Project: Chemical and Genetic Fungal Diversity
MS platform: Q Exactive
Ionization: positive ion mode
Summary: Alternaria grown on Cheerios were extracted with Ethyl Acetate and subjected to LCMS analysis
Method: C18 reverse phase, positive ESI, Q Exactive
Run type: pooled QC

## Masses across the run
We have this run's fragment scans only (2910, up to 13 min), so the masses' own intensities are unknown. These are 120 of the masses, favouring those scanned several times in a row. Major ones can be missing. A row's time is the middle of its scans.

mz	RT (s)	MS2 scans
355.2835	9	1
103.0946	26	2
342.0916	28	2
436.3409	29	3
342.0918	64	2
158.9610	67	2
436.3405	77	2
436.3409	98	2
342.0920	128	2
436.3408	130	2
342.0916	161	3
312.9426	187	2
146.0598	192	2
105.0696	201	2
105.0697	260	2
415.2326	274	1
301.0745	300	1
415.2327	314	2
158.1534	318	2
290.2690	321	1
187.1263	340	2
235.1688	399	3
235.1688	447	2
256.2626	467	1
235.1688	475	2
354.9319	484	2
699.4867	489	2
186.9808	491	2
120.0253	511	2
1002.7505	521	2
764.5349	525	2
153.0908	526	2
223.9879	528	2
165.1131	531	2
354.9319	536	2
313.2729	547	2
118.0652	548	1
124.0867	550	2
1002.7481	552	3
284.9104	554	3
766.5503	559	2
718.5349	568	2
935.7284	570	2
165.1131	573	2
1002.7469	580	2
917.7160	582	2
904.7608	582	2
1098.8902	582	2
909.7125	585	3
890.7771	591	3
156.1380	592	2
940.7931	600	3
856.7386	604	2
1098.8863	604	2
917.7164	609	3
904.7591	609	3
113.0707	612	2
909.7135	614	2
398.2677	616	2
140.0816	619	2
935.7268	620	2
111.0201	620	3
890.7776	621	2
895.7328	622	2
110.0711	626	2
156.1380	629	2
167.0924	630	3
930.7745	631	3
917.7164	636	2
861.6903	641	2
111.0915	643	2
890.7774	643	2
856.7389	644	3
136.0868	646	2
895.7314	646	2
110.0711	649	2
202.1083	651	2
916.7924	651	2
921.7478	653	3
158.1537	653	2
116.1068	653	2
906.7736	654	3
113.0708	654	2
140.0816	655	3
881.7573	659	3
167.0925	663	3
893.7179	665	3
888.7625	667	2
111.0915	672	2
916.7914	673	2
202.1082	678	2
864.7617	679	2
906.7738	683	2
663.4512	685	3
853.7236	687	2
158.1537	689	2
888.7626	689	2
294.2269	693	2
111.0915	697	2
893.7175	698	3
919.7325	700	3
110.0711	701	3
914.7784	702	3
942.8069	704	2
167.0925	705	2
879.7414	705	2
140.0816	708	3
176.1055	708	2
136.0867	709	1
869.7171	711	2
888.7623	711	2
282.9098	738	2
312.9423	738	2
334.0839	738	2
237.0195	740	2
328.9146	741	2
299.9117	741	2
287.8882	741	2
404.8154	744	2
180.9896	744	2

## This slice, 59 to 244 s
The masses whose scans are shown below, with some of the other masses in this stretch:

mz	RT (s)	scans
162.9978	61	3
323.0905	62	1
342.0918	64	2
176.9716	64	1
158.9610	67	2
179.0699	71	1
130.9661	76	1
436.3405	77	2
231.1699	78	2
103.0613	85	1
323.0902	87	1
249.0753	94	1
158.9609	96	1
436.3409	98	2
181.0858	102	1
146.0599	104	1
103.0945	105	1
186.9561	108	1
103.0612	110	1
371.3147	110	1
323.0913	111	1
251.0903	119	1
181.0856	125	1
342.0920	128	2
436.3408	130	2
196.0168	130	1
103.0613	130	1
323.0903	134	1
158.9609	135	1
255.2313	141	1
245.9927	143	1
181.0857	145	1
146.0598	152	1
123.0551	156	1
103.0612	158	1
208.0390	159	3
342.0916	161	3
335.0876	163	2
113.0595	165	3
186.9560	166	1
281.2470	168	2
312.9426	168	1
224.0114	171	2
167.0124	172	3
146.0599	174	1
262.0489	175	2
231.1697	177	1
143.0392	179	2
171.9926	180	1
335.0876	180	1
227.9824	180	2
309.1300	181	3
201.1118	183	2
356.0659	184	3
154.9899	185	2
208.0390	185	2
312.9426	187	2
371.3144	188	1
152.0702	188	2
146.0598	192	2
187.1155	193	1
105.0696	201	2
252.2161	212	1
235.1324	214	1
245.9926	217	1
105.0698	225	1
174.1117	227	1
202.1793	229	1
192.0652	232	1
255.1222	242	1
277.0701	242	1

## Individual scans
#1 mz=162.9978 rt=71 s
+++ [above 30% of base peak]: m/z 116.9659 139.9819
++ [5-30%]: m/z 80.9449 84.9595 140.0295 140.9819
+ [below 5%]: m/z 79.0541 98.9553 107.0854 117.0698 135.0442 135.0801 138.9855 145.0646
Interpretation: Likely inorganic or metal-containing ion. A better scan would help confirm this.

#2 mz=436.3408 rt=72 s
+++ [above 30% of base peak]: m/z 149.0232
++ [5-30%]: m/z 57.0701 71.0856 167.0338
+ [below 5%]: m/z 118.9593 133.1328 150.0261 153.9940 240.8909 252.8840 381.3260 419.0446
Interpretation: Ion C26H46NO4+, likely [M+NH4]+ of C26H42O4; structure open. Class: Benzene and substituted derivatives.
Assigned peaks:
- 57.0701 C4H9+
- 71.0856 C5H11+
- 149.0232 C8H5O3+
- 167.0338 C8H7O4+
Candidates for C26H42O4 [M+NH4]+, with the chance of each:
- Dinonyl phthalate, CCCCCCCCCOC(=O)c1ccccc1C(=O)OCCCCCCCCC 11%
- Octyl decyl phthalate, CCCCCCCCCCOC(=O)c1ccccc1C(=O)OCCCCCCCC 5%
- 1-O-heptyl 2-O-undecyl benzene-1,2-dicarboxylate, CCCCCCCCCCCOC(=O)c1ccccc1C(=O)OCCCCCCC 4%
- bis(2-ethylheptyl) benzene-1,2-dicarboxylate, CCCCCC(CC)COC(=O)c1ccccc1C(=O)OCC(CC)CCCCC 3%
- not listed 77%

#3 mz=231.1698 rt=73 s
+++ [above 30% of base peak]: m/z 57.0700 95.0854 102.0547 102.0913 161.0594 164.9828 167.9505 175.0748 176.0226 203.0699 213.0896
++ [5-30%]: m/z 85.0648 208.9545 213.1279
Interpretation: Composition C11H23N2O3+; not identified further. A better scan would help confirm this.

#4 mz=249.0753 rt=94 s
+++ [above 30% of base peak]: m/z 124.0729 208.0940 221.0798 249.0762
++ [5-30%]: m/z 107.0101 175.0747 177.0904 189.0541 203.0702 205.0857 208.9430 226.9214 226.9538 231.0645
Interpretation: Composition C13H13O5+; not identified further. A better scan would help confirm this. Much of the strong signal is not assigned to this ion.

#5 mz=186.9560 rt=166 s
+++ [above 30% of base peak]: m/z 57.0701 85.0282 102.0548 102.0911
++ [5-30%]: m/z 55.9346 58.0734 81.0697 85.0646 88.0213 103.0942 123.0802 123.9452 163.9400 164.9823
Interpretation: Not annotated.

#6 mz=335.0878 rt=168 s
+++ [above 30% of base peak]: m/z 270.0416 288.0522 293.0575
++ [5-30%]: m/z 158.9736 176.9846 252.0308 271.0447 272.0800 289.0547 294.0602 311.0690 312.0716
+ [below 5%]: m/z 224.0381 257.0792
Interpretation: Probably not a sample metabolite as such: calcium adduct ion, CaC11H21NO8+.

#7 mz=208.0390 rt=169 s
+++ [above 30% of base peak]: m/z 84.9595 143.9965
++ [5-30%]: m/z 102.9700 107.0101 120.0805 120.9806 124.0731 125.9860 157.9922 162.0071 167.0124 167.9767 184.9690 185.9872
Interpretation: Probably not a sample metabolite as such: calcium adduct ion, CaC7H10N3O2+.

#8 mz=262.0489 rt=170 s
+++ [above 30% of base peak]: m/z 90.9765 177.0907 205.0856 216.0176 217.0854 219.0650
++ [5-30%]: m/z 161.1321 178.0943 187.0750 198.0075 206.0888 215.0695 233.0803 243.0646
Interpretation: Probably not a sample metabolite as such: calcium adduct ion, CaC7H15N4O2Cl+.

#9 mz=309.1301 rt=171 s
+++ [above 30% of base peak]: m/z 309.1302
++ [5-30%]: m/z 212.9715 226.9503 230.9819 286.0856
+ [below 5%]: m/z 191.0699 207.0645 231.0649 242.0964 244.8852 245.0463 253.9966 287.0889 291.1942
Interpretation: Ion formula probably C14H22NaO6+. Another ion of the same compound would help confirm this.

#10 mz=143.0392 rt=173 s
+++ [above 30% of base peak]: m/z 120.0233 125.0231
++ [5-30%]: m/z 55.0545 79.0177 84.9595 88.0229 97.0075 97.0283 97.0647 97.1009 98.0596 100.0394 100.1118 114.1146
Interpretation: By mass alone: 98.0596 C5H8NO+, 97.0647 C6H9O+, 55.0545 C4H7+.

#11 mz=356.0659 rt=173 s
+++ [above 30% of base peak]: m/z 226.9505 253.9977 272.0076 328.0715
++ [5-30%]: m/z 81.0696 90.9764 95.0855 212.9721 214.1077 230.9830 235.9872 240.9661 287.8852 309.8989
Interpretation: Neutral losses: CO to 328.0715. By mass alone: 95.0855 C7H11+, 81.0696 C6H9+.

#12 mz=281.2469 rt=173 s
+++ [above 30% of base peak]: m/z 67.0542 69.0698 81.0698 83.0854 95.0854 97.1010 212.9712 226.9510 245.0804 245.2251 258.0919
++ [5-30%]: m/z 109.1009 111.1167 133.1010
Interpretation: Composition C18H33O2+; not identified further.
Assigned peaks:
- 67.0542 C5H7+
- 69.0698 C5H9+
- 81.0698 C6H9+
- 83.0854 C6H11+
- 95.0854 C7H11+
- 97.1010 C7H13+
- 109.1009 C8H13+
- 111.1167 C8H15+
- 133.1010 C10H13+
- 245.2251 C18H29+ (loss of 2 H2O)

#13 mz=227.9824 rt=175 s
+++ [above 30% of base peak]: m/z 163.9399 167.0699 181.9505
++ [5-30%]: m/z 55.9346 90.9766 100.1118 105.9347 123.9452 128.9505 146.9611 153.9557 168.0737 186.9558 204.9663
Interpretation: Probably not a sample metabolite as such: iron adduct ion, FeC6H8N2O4+.

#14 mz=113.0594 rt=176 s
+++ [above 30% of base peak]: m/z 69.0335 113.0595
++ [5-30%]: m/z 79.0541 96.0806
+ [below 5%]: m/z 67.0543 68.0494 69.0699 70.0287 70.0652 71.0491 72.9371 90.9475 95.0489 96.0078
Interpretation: [M+H-H2O]+ of C6H10O3; best candidate, uncertain: (Hydroxyethyl)methacrylate, C=C(C)C(=O)OCCO.
Assigned peaks:
- 67.0543 C5H7+ (loss of CH2O2)
- 69.0335 C4H5O+ (loss of C2H4O)
- 69.0699 C5H9+ (loss of CO2)
- 71.0491 C4H7O+ (loss of C2H2O)
- 113.0595 precursor
Candidates for C6H10O3 [M+H-H2O]+, with the chance of each:
- (Hydroxyethyl)methacrylate, C=C(C)C(=O)OCCO 66%
- not listed 34%

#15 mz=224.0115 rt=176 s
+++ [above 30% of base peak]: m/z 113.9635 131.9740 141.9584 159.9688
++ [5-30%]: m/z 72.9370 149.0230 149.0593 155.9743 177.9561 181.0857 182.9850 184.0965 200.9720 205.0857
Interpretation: Probably not a sample metabolite as such: iron adduct ion, FeC7H10N3O2+.

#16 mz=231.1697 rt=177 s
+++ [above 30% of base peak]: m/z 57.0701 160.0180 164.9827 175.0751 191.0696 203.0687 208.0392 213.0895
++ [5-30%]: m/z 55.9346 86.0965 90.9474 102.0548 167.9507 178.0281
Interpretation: Ion formula probably C11H23N2O3+. A better scan would help confirm this.

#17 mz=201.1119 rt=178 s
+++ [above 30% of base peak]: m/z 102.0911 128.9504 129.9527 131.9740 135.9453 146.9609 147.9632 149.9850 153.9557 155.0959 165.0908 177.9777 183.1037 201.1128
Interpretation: Ion C10H17O4+, likely [M+H]+ of C10H16O4; structure open.

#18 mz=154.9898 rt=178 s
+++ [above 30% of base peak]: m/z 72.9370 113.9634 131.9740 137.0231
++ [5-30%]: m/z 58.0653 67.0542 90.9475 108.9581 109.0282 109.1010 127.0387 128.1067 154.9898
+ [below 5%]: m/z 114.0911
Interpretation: Probably not a sample metabolite as such: iron adduct ion, FeC4H7N2O+.

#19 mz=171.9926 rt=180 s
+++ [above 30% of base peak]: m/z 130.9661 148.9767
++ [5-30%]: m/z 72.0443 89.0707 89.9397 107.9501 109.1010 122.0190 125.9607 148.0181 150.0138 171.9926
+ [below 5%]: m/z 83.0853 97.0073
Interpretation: Likely inorganic or metal-containing ion.

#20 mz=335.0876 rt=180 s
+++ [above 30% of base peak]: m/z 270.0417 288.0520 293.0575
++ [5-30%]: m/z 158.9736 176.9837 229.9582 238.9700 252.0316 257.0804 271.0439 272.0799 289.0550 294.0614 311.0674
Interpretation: Probably not a sample metabolite as such: calcium adduct ion, CaC11H21NO8+.

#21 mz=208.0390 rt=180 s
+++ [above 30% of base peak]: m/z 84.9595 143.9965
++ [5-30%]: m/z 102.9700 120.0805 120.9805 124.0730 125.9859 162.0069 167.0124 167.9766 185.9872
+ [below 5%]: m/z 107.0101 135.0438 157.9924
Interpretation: Probably not a sample metabolite as such: calcium adduct ion, CaC7H10N3O2+.

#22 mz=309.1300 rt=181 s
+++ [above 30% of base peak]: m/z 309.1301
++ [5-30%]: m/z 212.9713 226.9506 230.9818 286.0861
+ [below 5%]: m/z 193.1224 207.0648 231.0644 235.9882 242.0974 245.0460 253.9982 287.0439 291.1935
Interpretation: Ion formula probably C14H22NaO6+. Another ion of the same compound would help confirm this.

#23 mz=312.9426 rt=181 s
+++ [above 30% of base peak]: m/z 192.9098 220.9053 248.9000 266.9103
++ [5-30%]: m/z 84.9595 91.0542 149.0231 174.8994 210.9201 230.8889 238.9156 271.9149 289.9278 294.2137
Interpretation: Likely inorganic or metal-containing ion.

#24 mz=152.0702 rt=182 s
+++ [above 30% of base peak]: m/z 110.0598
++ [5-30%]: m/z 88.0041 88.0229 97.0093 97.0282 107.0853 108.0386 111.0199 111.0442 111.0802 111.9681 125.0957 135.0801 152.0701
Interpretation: Ion C8H10NO2+, likely [M+H]+ of C8H9NO2; structure open.
Assigned peaks:
- 97.0282 C5H5O2+ (loss of C3H5N)
- 110.0598 C6H8NO+ (loss of C2H2O)
- 111.0442 C6H7O2+ (loss of C2H3N)
- 152.0701 precursor
Candidates for C8H9NO2 [M+H]+, with the chance of each:
- Acetaminophen, CC(=O)Nc1ccc(O)cc1 20%
- 3-Acetamidophenol, CC(=O)Nc1cccc(O)c1 8%
- 1H-azepin-2-yl acetate, CC(=O)OC1=CC=CC=CN1 5%
- not listed 67%

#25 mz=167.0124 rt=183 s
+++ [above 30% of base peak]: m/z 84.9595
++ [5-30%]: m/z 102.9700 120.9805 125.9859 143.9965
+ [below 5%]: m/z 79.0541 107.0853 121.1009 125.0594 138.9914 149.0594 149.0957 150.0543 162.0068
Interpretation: Likely inorganic or metal-containing ion.

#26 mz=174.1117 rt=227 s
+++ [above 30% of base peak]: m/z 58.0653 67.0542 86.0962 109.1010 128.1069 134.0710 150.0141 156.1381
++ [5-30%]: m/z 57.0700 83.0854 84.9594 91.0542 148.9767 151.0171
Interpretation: Ion C8H16NO3+, likely [M+H]+ of C8H15NO3; structure open.

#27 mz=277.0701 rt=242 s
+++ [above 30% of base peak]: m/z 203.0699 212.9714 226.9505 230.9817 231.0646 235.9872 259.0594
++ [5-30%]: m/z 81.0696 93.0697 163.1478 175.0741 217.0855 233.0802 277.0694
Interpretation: Ion C14H13O6+, likely [M+H]+ of C14H12O6; structure open.
Assigned peaks:
- 81.0696 C6H9+
- 93.0697 C7H9+
- 175.0741 C11H11O2+
- 203.0699 C12H11O3+ (loss of C2H2O3)
- 231.0646 C13H11O4+ (loss of CH2O2)
- 233.0802 C13H13O4+ (loss of CO2)
- 259.0594 C14H11O5+ (loss of H2O)
- 277.0694 precursor

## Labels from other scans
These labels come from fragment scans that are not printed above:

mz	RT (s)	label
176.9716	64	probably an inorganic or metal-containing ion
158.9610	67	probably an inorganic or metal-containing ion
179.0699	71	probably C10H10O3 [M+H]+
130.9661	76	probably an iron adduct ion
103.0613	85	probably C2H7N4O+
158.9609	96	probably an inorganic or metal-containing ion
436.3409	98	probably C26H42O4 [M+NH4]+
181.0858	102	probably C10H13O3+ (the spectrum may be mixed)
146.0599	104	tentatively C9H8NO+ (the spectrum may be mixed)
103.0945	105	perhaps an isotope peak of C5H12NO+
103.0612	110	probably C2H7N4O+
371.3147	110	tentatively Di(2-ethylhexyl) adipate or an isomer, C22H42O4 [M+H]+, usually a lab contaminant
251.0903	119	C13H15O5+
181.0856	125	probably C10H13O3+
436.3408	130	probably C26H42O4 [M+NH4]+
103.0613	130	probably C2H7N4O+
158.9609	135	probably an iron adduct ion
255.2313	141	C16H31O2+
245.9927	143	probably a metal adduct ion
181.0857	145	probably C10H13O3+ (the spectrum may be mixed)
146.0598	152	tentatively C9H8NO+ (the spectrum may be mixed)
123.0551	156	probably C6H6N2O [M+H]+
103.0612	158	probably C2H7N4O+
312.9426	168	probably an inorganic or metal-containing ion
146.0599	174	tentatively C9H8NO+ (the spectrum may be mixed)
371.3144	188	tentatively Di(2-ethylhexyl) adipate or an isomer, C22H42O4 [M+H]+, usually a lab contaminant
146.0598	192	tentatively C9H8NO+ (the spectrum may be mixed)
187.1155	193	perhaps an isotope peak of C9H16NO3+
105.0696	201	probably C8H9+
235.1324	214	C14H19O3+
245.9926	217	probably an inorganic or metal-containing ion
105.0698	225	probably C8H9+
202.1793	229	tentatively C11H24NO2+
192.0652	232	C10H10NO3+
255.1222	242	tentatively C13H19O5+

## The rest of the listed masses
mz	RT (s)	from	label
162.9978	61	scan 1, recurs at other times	probably an inorganic or metal-containing ion (perhaps background, or a peak's tail)
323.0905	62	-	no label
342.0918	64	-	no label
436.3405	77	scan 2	probably C26H42O4 [M+NH4]+
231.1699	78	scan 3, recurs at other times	probably C11H23N2O3+ (perhaps background, or a peak's tail)
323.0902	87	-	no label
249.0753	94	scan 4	probably C13H13O5+ (the spectrum may be mixed)
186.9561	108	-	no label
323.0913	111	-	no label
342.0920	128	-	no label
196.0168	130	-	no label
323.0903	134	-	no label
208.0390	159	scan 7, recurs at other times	probably a calcium adduct ion (perhaps background, or a peak's tail)
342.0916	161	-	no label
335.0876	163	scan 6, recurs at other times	probably a calcium adduct ion (perhaps background, or a peak's tail)
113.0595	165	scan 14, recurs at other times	tentatively (Hydroxyethyl)methacrylate, C6H10O3 [M+H-H2O]+, usually a lab contaminant (perhaps background, or a peak's tail)
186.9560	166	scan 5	no label
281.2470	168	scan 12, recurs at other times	C18H33O2+ (perhaps background, or a peak's tail)
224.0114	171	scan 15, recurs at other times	probably an iron adduct ion (perhaps background, or a peak's tail)
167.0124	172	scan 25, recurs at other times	probably an inorganic or metal-containing ion (perhaps background, or a peak's tail)
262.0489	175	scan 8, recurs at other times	probably a calcium adduct ion (perhaps background, or a peak's tail)
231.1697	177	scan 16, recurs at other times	tentatively C11H23N2O3+ (perhaps background, or a peak's tail)
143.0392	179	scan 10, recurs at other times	no label (perhaps background, or a peak's tail)
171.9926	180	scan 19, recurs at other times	probably an inorganic or metal-containing ion (perhaps background, or a peak's tail)
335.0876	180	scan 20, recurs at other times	probably a calcium adduct ion (perhaps background, or a peak's tail)
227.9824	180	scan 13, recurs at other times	probably an iron adduct ion (perhaps background, or a peak's tail)
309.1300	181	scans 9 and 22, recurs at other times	tentatively C14H22NaO6+ (perhaps background, or a peak's tail)
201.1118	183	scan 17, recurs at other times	probably C10H16O4 [M+H]+ (perhaps background, or a peak's tail)
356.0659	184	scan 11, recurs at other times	no label (perhaps background, or a peak's tail)
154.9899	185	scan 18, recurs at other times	probably an iron adduct ion (perhaps background, or a peak's tail)
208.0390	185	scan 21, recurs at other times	probably a calcium adduct ion (perhaps background, or a peak's tail)
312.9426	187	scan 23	probably an inorganic or metal-containing ion
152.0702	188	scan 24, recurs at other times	probably C8H9NO2 [M+H]+ (perhaps background, or a peak's tail)
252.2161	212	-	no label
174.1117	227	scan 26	probably C8H15NO3 [M+H]+
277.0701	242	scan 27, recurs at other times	probably C14H12O6 [M+H]+ (perhaps background, or a peak's tail)